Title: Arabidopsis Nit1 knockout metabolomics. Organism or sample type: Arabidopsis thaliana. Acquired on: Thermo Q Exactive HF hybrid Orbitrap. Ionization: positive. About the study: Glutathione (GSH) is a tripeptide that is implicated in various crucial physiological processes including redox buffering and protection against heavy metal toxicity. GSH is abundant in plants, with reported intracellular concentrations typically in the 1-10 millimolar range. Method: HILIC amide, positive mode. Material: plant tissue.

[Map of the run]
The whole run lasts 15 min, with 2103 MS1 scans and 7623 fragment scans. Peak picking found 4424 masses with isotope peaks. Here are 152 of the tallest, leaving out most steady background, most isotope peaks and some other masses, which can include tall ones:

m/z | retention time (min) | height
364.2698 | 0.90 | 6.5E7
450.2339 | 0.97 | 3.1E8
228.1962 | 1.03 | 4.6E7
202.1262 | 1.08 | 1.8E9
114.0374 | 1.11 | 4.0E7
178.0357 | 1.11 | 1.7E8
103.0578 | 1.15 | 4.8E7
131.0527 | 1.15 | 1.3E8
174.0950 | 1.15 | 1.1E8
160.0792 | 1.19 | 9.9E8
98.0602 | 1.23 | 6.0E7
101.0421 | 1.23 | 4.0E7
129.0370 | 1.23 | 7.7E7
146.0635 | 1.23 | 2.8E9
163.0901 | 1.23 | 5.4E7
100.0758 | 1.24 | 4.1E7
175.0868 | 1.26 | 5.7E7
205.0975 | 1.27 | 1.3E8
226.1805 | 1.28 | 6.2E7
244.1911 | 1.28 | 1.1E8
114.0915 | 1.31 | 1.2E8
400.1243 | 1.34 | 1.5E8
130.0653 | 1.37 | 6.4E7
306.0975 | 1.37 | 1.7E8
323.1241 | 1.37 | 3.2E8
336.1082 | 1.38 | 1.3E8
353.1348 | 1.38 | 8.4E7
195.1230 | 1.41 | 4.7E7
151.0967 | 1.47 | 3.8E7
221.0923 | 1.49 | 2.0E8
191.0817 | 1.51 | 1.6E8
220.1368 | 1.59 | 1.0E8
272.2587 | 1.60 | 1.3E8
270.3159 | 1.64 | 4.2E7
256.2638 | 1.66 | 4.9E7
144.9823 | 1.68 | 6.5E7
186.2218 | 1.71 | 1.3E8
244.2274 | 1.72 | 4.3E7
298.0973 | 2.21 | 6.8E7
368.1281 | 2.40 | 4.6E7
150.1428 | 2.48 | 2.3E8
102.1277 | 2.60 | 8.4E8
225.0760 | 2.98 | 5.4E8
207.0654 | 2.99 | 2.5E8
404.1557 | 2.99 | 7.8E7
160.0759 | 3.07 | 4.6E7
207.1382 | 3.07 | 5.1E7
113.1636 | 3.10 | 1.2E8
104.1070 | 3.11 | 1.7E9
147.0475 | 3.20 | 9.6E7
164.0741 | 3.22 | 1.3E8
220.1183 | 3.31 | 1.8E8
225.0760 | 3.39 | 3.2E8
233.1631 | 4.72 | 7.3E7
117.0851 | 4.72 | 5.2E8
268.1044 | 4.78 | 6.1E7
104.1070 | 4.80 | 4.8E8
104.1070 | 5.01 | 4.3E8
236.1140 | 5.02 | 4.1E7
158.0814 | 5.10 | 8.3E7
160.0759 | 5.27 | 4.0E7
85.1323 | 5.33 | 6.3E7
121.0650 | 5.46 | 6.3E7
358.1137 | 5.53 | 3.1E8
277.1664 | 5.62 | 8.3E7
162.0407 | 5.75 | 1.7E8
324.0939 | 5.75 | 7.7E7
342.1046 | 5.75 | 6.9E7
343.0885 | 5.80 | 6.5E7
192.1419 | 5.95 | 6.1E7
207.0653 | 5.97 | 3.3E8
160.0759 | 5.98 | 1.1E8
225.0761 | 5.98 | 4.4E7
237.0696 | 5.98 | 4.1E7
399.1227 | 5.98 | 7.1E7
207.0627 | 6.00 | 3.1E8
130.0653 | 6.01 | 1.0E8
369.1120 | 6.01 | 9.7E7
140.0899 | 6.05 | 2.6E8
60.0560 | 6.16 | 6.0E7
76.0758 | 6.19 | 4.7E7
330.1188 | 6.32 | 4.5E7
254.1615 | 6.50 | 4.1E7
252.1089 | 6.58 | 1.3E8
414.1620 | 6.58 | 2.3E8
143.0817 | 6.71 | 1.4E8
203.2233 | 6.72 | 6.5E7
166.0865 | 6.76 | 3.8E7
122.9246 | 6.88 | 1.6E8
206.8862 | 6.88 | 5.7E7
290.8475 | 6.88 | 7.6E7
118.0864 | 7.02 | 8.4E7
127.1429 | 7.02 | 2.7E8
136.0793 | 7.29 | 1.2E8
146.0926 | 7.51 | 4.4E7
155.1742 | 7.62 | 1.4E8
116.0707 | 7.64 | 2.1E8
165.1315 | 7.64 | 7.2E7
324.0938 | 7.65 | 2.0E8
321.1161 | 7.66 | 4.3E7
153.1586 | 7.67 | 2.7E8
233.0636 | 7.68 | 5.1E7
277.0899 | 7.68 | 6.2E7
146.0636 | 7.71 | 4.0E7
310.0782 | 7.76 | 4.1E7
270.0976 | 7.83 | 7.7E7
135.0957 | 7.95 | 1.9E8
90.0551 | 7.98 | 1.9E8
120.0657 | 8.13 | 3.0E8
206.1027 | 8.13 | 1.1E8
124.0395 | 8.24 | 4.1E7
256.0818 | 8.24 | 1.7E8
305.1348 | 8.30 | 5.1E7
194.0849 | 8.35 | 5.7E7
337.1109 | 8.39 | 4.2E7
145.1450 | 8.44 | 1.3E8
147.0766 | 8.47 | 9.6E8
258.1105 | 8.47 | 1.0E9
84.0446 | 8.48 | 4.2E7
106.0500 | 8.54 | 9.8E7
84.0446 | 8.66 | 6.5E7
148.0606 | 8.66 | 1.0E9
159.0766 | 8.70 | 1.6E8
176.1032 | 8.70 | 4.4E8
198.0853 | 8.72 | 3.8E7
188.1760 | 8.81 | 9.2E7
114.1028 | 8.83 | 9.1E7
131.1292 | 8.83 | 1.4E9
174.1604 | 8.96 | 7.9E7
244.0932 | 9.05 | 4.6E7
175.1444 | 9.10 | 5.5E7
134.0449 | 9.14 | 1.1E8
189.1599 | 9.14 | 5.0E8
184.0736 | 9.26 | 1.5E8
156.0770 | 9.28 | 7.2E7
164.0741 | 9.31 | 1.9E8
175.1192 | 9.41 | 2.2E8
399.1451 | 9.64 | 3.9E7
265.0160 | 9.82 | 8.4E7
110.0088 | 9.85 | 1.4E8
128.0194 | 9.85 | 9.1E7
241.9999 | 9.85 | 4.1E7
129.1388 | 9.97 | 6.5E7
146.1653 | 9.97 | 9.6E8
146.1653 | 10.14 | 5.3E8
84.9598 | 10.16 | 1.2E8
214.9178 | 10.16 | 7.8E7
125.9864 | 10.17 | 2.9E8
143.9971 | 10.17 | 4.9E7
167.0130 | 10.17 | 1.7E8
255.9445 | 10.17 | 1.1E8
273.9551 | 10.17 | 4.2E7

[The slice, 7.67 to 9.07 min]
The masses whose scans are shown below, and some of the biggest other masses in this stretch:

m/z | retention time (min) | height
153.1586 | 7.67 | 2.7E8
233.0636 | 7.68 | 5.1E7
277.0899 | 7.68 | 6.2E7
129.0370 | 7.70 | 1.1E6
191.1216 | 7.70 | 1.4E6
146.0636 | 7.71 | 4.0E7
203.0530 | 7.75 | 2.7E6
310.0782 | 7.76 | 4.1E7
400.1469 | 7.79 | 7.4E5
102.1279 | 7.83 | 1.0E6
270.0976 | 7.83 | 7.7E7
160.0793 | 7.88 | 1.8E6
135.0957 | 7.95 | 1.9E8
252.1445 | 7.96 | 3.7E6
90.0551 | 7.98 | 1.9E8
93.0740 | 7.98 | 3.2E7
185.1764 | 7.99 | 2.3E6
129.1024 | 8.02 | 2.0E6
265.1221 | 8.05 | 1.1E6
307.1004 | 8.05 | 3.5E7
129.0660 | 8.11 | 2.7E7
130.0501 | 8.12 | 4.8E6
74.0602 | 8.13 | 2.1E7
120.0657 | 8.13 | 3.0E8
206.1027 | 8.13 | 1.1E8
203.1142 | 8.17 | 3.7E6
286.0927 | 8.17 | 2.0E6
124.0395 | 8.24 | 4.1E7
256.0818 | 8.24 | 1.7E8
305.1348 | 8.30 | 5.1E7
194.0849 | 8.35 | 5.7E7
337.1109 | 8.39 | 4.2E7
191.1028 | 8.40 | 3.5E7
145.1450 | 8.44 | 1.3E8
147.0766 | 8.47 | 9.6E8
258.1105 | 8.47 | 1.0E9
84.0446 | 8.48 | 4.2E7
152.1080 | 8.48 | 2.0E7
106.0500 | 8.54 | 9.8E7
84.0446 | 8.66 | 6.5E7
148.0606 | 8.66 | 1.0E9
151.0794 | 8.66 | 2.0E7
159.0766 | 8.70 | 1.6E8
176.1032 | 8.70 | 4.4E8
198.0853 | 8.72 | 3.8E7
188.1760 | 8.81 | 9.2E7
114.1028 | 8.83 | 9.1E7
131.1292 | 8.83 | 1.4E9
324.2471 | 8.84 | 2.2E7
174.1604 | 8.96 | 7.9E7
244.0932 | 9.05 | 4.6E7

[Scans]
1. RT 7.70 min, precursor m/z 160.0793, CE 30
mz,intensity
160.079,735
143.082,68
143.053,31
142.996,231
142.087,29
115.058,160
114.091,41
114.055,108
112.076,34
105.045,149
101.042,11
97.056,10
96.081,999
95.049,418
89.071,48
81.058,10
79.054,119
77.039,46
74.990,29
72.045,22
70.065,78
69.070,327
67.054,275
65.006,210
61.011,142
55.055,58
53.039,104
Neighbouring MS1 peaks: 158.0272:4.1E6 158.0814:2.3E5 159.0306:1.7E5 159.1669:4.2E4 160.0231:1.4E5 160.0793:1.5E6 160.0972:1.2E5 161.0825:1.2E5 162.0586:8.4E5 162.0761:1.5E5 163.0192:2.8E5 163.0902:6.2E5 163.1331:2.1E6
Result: [M+H]+ of C7H13NOS; best candidate, uncertain: 6-methylsulfinylhexanenitrile, C[S+]([O-])CCCCCC#N.
Peak assignments:
- 53.039 = C4H5+
- 55.055 = C4H7+
- 61.011 = C2H5S+ (C5H9NO lost)
- 65.006 = CH5OS+ (C6H9N lost)
- 67.054 = C5H7+ (C2H7NOS lost)
- 69.070 = C5H9+ (C2H5NOS lost)
- 70.065 = C4H8N+ (C3H6OS lost)
- 77.039 = C6H5+
- 79.054 = C6H7+
- 95.049 = C6H7O+
- 96.081 = C6H10N+ (CH4OS lost)
- 114.091 = C6H12NO+ (CH2S lost)
- 115.058 = C6H11S+ (CH3NO lost)
- 160.079 = precursor
Ranked candidates for C7H13NOS [M+H]+:
- 6-methylsulfinylhexanenitrile, C[S+]([O-])CCCCCC#N 0.51
- 6-(methylthio)hexanenitrile oxide, CSCCCCCC#[N+][O-] 0.07
- other 0.42

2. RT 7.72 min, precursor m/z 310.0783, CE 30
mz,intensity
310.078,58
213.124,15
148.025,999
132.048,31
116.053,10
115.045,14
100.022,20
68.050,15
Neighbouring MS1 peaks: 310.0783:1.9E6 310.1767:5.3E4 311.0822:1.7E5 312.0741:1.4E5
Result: Tentative composition C11H20NO5S2+.
Peak assignments:
- 148.025 = C5H10NS2+
- 310.078 = precursor
Ranked candidates for C11H19NO5S2 [M+H]+:
- CSC=CCC(=N)SC1OC(CO)C(O)C(O)C1O (in silico) 0.12
- other 0.88

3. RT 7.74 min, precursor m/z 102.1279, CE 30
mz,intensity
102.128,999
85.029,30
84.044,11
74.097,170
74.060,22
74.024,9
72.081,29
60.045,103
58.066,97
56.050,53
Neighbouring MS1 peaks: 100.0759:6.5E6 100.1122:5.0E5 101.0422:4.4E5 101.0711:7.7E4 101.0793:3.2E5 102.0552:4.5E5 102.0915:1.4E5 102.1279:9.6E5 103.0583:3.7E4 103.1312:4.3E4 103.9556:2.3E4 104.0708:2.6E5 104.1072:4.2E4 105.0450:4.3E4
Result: [M+H]+ of C6H15N; best candidate, uncertain: Triethylamine, CCN(CC)CC. Class: Organonitrogen compounds.
Peak assignments:
- 58.066 = C3H8N+ (C3H8 lost)
- 72.081 = C4H10N+ (C2H6 lost)
- 74.097 = C4H12N+ (C2H4 lost)
- 102.128 = precursor
Ranked candidates for C6H15N [M+H]+:
- Triethylamine, CCN(CC)CC 0.69
- hexylamine, CCCCCCN 0.05
- other 0.26

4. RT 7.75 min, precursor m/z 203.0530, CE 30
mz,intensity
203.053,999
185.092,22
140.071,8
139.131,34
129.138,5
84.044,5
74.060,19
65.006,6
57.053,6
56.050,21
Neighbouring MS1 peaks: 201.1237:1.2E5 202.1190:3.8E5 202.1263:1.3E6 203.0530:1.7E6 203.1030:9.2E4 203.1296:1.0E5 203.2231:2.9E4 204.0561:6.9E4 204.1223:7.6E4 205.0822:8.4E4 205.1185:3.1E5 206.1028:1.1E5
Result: Tentative composition C6H12NaO6+. A better scan would help confirm this.

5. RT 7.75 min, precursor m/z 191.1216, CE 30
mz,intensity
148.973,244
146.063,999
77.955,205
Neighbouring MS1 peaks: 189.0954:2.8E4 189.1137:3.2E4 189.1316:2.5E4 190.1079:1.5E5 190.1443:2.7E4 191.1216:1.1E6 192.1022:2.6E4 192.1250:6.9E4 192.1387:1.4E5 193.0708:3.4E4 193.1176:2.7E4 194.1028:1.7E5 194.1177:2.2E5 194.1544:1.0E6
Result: Tentative composition C8H19N2OS+.
Peak assignments:
- 146.063 = C6H12NOS+ (C2H7N lost)
Ranked candidates for C8H18N2OS [M+H]+:
- prothiocarb, CCSC(=O)NCCCN(C)C 0.28
- other 0.72

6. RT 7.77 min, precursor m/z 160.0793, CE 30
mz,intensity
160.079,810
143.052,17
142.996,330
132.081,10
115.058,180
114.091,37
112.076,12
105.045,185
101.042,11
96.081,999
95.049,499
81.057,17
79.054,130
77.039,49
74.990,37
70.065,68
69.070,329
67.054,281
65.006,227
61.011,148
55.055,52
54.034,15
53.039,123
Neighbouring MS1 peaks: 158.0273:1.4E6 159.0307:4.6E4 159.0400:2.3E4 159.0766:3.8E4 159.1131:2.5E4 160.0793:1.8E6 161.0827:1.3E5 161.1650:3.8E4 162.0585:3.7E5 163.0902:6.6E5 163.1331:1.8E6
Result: [M+H]+ of C7H13NOS; best candidate, uncertain: 6-methylsulfinylhexanenitrile, C[S+]([O-])CCCCCC#N.
Peak assignments:
- 53.039 = C4H5+
- 55.055 = C4H7+
- 61.011 = C2H5S+ (C5H9NO lost)
- 65.006 = CH5OS+ (C6H9N lost)
- 67.054 = C5H7+ (C2H7NOS lost)
- 69.070 = C5H9+ (C2H5NOS lost)
- 70.065 = C4H8N+ (C3H6OS lost)
- 77.039 = C6H5+
- 79.054 = C6H7+
- 95.049 = C6H7O+
- 96.081 = C6H10N+ (CH4OS lost)
- 115.058 = C6H11S+ (CH3NO lost)
- 160.079 = precursor
Ranked candidates for C7H13NOS [M+H]+:
- 6-methylsulfinylhexanenitrile, C[S+]([O-])CCCCCC#N 0.52
- 6-(methylthio)hexanenitrile oxide, CSCCCCCC#[N+][O-] 0.07
- other 0.41

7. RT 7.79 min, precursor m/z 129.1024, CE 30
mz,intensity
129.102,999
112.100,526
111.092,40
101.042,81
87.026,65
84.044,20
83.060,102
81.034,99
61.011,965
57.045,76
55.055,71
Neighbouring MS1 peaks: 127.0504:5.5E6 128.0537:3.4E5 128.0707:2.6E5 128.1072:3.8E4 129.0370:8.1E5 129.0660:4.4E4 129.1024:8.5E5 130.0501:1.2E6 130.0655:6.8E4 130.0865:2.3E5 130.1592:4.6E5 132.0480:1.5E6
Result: Likely formula C6H12N2O ([M+H]+, ion C6H13N2O+). The spectrum may be mixed.

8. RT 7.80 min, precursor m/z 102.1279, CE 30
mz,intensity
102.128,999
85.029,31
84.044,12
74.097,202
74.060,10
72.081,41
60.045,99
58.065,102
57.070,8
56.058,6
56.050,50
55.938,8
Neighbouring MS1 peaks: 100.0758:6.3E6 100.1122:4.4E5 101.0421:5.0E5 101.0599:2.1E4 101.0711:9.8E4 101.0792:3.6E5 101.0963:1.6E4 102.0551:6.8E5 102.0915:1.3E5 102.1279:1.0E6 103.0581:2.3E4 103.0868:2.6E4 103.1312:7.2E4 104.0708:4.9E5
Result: [M+H]+ of C6H15N; best candidate, uncertain: Triethylamine, CCN(CC)CC.
Peak assignments:
- 58.065 = C3H8N+ (C3H8 lost)
- 72.081 = C4H10N+ (C2H6 lost)
- 74.097 = C4H12N+ (C2H4 lost)
- 102.128 = precursor
Ranked candidates for C6H15N [M+H]+:
- Triethylamine, CCN(CC)CC 0.69
- hexylamine, CCCCCCN 0.05
- other 0.26

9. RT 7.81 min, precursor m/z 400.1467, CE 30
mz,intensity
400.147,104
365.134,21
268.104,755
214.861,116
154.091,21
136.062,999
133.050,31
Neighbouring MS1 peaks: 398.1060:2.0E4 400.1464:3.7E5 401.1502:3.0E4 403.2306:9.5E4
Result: Tentatively Nc1ncnc2c1ncn2C1OC(COC2OC(CO)C(O)C2O)C(O)C1O or a related isomer (C15H21N5O8, [M+H]+).
Peak assignments:
- 136.062 = C5H6N5+
- 268.104 = C10H14N5O4+
- 400.147 = precursor
Ranked candidates for C15H21N5O8 [M+H]+:
- Nc1ncnc2c1ncn2C1OC(COC2OC(CO)C(O)C2O)C(O)C1O 0.34
- Nc1ncnc2c1ncn2C1OC(CO)C(OC2OC(CO)C(O)C2O)C1O 0.18
- Nc1ncnc2c1ncn2C1OC(CO)C(O)C1OC1OC(CO)C(O)C1O 0.11
- Nc1ncnc2c1ncn2C1OC(COC2OCC(O)C(O)C2O)C(O)C1O 0.04
- OCC1OC(Nc2ncnc3c2ncn3C2OC(CO)C(O)C2O)C(O)C1O 0.04
- other 0.29

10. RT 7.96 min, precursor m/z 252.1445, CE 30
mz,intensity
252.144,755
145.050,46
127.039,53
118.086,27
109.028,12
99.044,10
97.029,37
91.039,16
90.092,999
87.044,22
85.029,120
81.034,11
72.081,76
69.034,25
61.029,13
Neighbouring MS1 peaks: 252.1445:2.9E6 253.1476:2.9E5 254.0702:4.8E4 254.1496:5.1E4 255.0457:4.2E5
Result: The ion is C10H22NO6+.
Peak assignments:
- 72.081 = C4H10N+
- 85.029 = C4H5O2+
- 90.092 = C4H12NO+
- 127.039 = C6H7O3+
- 252.144 = precursor

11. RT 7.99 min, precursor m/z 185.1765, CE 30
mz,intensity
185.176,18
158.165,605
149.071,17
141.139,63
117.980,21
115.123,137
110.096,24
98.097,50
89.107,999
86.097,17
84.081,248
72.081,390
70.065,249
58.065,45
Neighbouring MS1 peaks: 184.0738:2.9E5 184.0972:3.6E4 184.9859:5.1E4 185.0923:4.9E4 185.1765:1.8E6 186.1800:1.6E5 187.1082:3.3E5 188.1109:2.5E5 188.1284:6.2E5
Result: Likely formula C9H20N4 ([M+H]+, ion C9H21N4+).
Peak assignments:
- 58.065 = C3H8N+
- 70.065 = C4H8N+
- 72.081 = C4H10N+
- 84.081 = C5H10N+
- 89.107 = C4H13N2+ (C5H8N2 lost)
- 98.097 = C6H12N+ (C3H9N3 lost)
- 115.123 = C6H15N2+ (C3H6N2 lost)
- 141.139 = C8H17N2+ (CH4N2 lost)
- 158.165 = C8H20N3+ (HCN lost)
- 185.176 = precursor

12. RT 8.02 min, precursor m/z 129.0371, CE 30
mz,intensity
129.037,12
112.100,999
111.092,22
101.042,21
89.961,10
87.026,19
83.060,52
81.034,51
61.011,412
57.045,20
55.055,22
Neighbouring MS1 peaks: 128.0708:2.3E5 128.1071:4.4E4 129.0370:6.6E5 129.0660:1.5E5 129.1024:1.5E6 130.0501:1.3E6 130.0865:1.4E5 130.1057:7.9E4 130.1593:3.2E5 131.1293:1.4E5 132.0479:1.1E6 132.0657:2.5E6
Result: The ion is C6H9OS+. The spectrum may be mixed.

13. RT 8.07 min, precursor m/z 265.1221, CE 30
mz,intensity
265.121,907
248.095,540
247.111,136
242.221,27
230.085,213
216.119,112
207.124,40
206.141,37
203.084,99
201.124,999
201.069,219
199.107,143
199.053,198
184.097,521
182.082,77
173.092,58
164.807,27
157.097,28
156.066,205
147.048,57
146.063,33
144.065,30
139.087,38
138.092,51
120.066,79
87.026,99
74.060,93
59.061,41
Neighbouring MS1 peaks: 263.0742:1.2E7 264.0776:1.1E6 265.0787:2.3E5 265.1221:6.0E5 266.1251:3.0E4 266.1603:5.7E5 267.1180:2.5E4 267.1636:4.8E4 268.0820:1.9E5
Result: Likely formula C10H20N2O4S ([M+H]+, ion C10H21N2O4S+).
Peak assignments:
- 59.061 = C2H7N2+
- 74.060 = C3H8NO+
- 87.026 = C4H7S+
- 120.066 = C4H10NO3+
- 138.092 = C8H12NO+
- 147.048 = C6H11O2S+
- 156.066 = C7H10NO3+
- 173.092 = C7H13N2O3+ (C3H8OS lost)
- 182.082 = C9H12NO3+
- 184.097 = C9H14NO3+
- 199.053 = C8H11N2O2S+
- 199.107 = C9H15N2O3+
- 201.069 = C8H13N2O2S+
- 201.124 = C9H17N2O3+ (CH4OS lost)
- 203.084 = C8H15N2O2S+ (C2H6O2 lost)
- 230.085 = C10H16NO3S+ (H2O + NH3 lost)
- 247.111 = C10H19N2O3S+ (H2O lost)
- 248.095 = C10H18NO4S+ (NH3 lost)
- 265.121 = precursor

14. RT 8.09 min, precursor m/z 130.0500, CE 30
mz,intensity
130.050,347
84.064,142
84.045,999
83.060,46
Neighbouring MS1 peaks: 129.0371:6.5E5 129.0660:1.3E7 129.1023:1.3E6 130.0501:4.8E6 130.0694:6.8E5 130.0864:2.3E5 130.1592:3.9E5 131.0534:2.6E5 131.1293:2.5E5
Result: The ion is C5H8NO3+. Possibly formed in the source.
Peak assignments:
- 84.045 = C4H6NO+ (CH2O2 lost)
- 130.050 = precursor

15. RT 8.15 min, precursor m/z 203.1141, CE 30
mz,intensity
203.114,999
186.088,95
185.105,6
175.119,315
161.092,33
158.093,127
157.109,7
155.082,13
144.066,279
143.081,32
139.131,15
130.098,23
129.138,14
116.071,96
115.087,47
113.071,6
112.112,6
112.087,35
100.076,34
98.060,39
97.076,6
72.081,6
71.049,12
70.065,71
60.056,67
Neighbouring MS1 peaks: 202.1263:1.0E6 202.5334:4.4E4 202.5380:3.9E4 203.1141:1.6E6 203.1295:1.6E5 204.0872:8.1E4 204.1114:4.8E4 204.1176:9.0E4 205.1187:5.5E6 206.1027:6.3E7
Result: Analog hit: C4:0 N-Acyl Arginine | CCCC(=O)NC(CCCN=C(N)N)C(=O)O | [M+H]+ | delta -42.0470 | -C3H6. Likely C7H14N4O3, observed as [M+H]+. The scaffold is a hypothesis.
Peak assignments:
- 70.065 = C4H8N+
- 71.049 = C4H7O+
- 72.081 = C4H10N+
- 97.076 = C5H9N2+
- 98.060 = C5H8NO+
- 100.076 = C5H10NO+
- 112.087 = C5H10N3+ (C2H5NO3 lost)
- 113.071 = C5H9N2O+ (C2H6N2O2 lost)
- 115.087 = C5H11N2O+ (C2H4N2O2 lost)
- 116.071 = C5H10NO2+ (C2H5N3O lost)
- 130.098 = C5H12N3O+ (C2H3NO2 lost)
- 143.081 = C6H11N2O2+ (CH4N2O lost)
- 144.066 = C6H10NO3+ (CH5N3 lost)
- 157.109 = C6H13N4O+ (CH2O2 lost)
- 158.093 = C6H12N3O2+ (CH3NO lost)
- 161.092 = C6H13N2O3+ (CH2N2 lost)
- 175.119 = C6H15N4O2+ (CO lost)
- 186.088 = C7H12N3O3+ (NH3 lost)
- 203.114 = precursor

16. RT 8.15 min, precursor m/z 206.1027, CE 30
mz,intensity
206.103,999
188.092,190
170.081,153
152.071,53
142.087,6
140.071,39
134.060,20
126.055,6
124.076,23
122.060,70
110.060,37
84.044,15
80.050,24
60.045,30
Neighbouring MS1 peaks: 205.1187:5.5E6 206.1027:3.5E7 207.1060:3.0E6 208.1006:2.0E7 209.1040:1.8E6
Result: Likely formula C8H15NO5 ([M+H]+, ion C8H16NO5+).
Peak assignments:
- 60.045 = C2H6NO+
- 80.050 = C5H6N+
- 84.044 = C4H6NO+
- 110.060 = C6H8NO+
- 122.060 = C7H8NO+
- 124.076 = C7H10NO+
- 134.060 = C8H8NO+
- 140.071 = C7H10NO2+
- 152.071 = C8H10NO2+ (3 H2O lost)
- 170.081 = C8H12NO3+ (2 H2O lost)
- 188.092 = C8H14NO4+ (H2O lost)
- 206.103 = precursor
Ranked candidates for C8H15NO5 [M+H]+:
- Casuarine, OCC1C(O)C(O)C2C(O)C(O)CN12 0.44
- OCC1OC2C(O)CNC2C(O)C1O 0.05
- OCC1C(O)CN2C(O)C(O)C(O)C12 0.05
- OCC1NC(CO)C2(O)C(O)C2C1O 0.04
- other 0.42

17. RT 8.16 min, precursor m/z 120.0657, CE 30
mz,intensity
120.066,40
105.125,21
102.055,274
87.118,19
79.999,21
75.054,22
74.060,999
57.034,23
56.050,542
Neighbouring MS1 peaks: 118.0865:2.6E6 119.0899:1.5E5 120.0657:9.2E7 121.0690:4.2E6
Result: The ion is C4H10NO3+.
Peak assignments:
- 56.050 = C3H6N+ (CH2O2 + H2O lost)
- 74.060 = C3H8NO+ (CH2O2 lost)
- 102.055 = C4H8NO2+ (H2O lost)
- 120.066 = precursor

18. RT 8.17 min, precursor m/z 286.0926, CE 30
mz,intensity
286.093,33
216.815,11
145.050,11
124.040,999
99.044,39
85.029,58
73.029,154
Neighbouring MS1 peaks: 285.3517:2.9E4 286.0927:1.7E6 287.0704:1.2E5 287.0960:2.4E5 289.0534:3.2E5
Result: The ion is C12H16NO7+.
Peak assignments:
- 73.029 = C3H5O2+
- 85.029 = C4H5O2+
- 124.040 = C6H6NO2+
- 286.093 = precursor
Ranked candidates for C12H16NO7 [M]+:
- N-Glucosylnicotinate, O=C(O)c1ccc[n+](C2OC(CO)C(O)C(O)C2O)c1 0.24
- other 0.76

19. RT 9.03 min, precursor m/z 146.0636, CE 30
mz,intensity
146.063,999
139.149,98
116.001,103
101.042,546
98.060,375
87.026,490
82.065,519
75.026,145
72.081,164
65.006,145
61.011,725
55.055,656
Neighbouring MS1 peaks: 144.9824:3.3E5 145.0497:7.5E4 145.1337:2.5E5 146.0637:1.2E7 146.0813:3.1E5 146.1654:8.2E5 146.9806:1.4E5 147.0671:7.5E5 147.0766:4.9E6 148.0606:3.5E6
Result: The ion is C6H12NOS+. Class: Sulfoxides.
Peak assignments:
- 55.055 = C4H7+ (C2H5NOS lost)
- 61.011 = C2H5S+ (C4H7NO lost)
- 65.006 = CH5OS+ (C5H7N lost)
- 72.081 = C4H10N+ (C2H2OS lost)
- 75.026 = C3H7S+ (C3H5NO lost)
- 82.065 = C5H8N+ (CH4OS lost)
- 87.026 = C4H7S+ (C2H5NO lost)
- 98.060 = C5H8NO+ (CH4S lost)
- 101.042 = C5H9S+ (CH3NO lost)
- 146.063 = precursor

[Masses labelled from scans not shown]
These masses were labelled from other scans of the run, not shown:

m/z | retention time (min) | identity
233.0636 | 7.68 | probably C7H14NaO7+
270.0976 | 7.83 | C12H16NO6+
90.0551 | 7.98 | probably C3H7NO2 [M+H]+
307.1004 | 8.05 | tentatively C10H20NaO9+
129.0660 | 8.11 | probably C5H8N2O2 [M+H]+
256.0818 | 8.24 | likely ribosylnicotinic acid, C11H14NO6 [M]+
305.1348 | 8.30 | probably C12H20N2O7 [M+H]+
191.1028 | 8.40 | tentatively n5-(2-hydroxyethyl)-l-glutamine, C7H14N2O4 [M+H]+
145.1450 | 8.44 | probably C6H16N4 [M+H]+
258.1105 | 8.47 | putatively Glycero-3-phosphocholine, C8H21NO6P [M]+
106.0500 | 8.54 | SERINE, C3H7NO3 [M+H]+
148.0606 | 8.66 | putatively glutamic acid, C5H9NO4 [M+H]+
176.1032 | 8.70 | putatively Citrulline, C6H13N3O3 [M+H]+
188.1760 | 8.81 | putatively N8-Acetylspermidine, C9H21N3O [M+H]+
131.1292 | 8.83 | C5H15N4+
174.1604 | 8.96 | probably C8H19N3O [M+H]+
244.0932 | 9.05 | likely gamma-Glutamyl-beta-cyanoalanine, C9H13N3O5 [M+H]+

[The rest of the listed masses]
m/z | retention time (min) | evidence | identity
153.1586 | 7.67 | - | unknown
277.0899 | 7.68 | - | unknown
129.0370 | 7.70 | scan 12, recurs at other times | probably C6H9OS+ (the spectrum may be mixed) (perhaps background, or a peak's tail)
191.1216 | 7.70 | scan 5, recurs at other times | tentatively C8H19N2OS+ (perhaps background, or a peak's tail)
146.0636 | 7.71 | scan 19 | C6H12NOS+
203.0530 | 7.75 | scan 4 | tentatively C6H12NaO6+
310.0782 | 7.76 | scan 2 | tentatively C11H20NO5S2+
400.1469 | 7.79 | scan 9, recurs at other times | tentatively Nc1ncnc2c1ncn2C1OC(COC2OC(CO)C(O)C2O)C(O)C1O or an isomer, C15H21N5O8 [M+H]+ (perhaps background, or a peak's tail)
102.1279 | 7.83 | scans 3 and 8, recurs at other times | tentatively Triethylamine, C6H15N [M+H]+, usually a lab contaminant (perhaps background, or a peak's tail)
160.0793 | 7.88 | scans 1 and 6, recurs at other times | tentatively 6-methylsulfinylhexanenitrile, C7H13NOS [M+H]+ (perhaps background, or a peak's tail)
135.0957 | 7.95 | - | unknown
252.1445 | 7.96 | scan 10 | C10H22NO6+
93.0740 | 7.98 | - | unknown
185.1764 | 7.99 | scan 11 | probably C9H20N4 [M+H]+
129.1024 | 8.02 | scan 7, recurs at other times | probably C6H12N2O [M+H]+ (the spectrum may be mixed) (perhaps background, or a peak's tail)
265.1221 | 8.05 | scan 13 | probably C10H20N2O4S [M+H]+
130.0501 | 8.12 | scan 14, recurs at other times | C5H8NO3+ (perhaps background, or a peak's tail)
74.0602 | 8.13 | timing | probably an in-source fragment of the molecule that gives 120.0657 (C4H10NO3+)
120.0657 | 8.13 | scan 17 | C4H10NO3+
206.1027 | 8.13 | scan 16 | probably C8H15NO5 [M+H]+
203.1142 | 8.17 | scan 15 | probably C7H14N4O3 [M+H]+
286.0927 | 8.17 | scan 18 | C12H16NO7+
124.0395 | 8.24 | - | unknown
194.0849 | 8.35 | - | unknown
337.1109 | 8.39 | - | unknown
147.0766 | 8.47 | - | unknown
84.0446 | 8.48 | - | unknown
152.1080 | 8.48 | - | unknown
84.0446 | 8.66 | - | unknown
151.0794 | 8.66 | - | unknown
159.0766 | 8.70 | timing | probably [M+H-NH3]+ of the molecule that gives 176.1032 (putatively Citrulline)
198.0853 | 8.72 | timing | probably [M+Na]+ of the molecule that gives 176.1032 (putatively Citrulline)
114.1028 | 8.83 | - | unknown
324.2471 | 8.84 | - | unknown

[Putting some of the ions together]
- At 8.70 min, 3 masses probably come from one molecule, putatively Citrulline (C6H13N3O3): 176.1032 [M+H]+, 198.0853 [M+Na]+ and 159.0766 [M+H-NH3]+.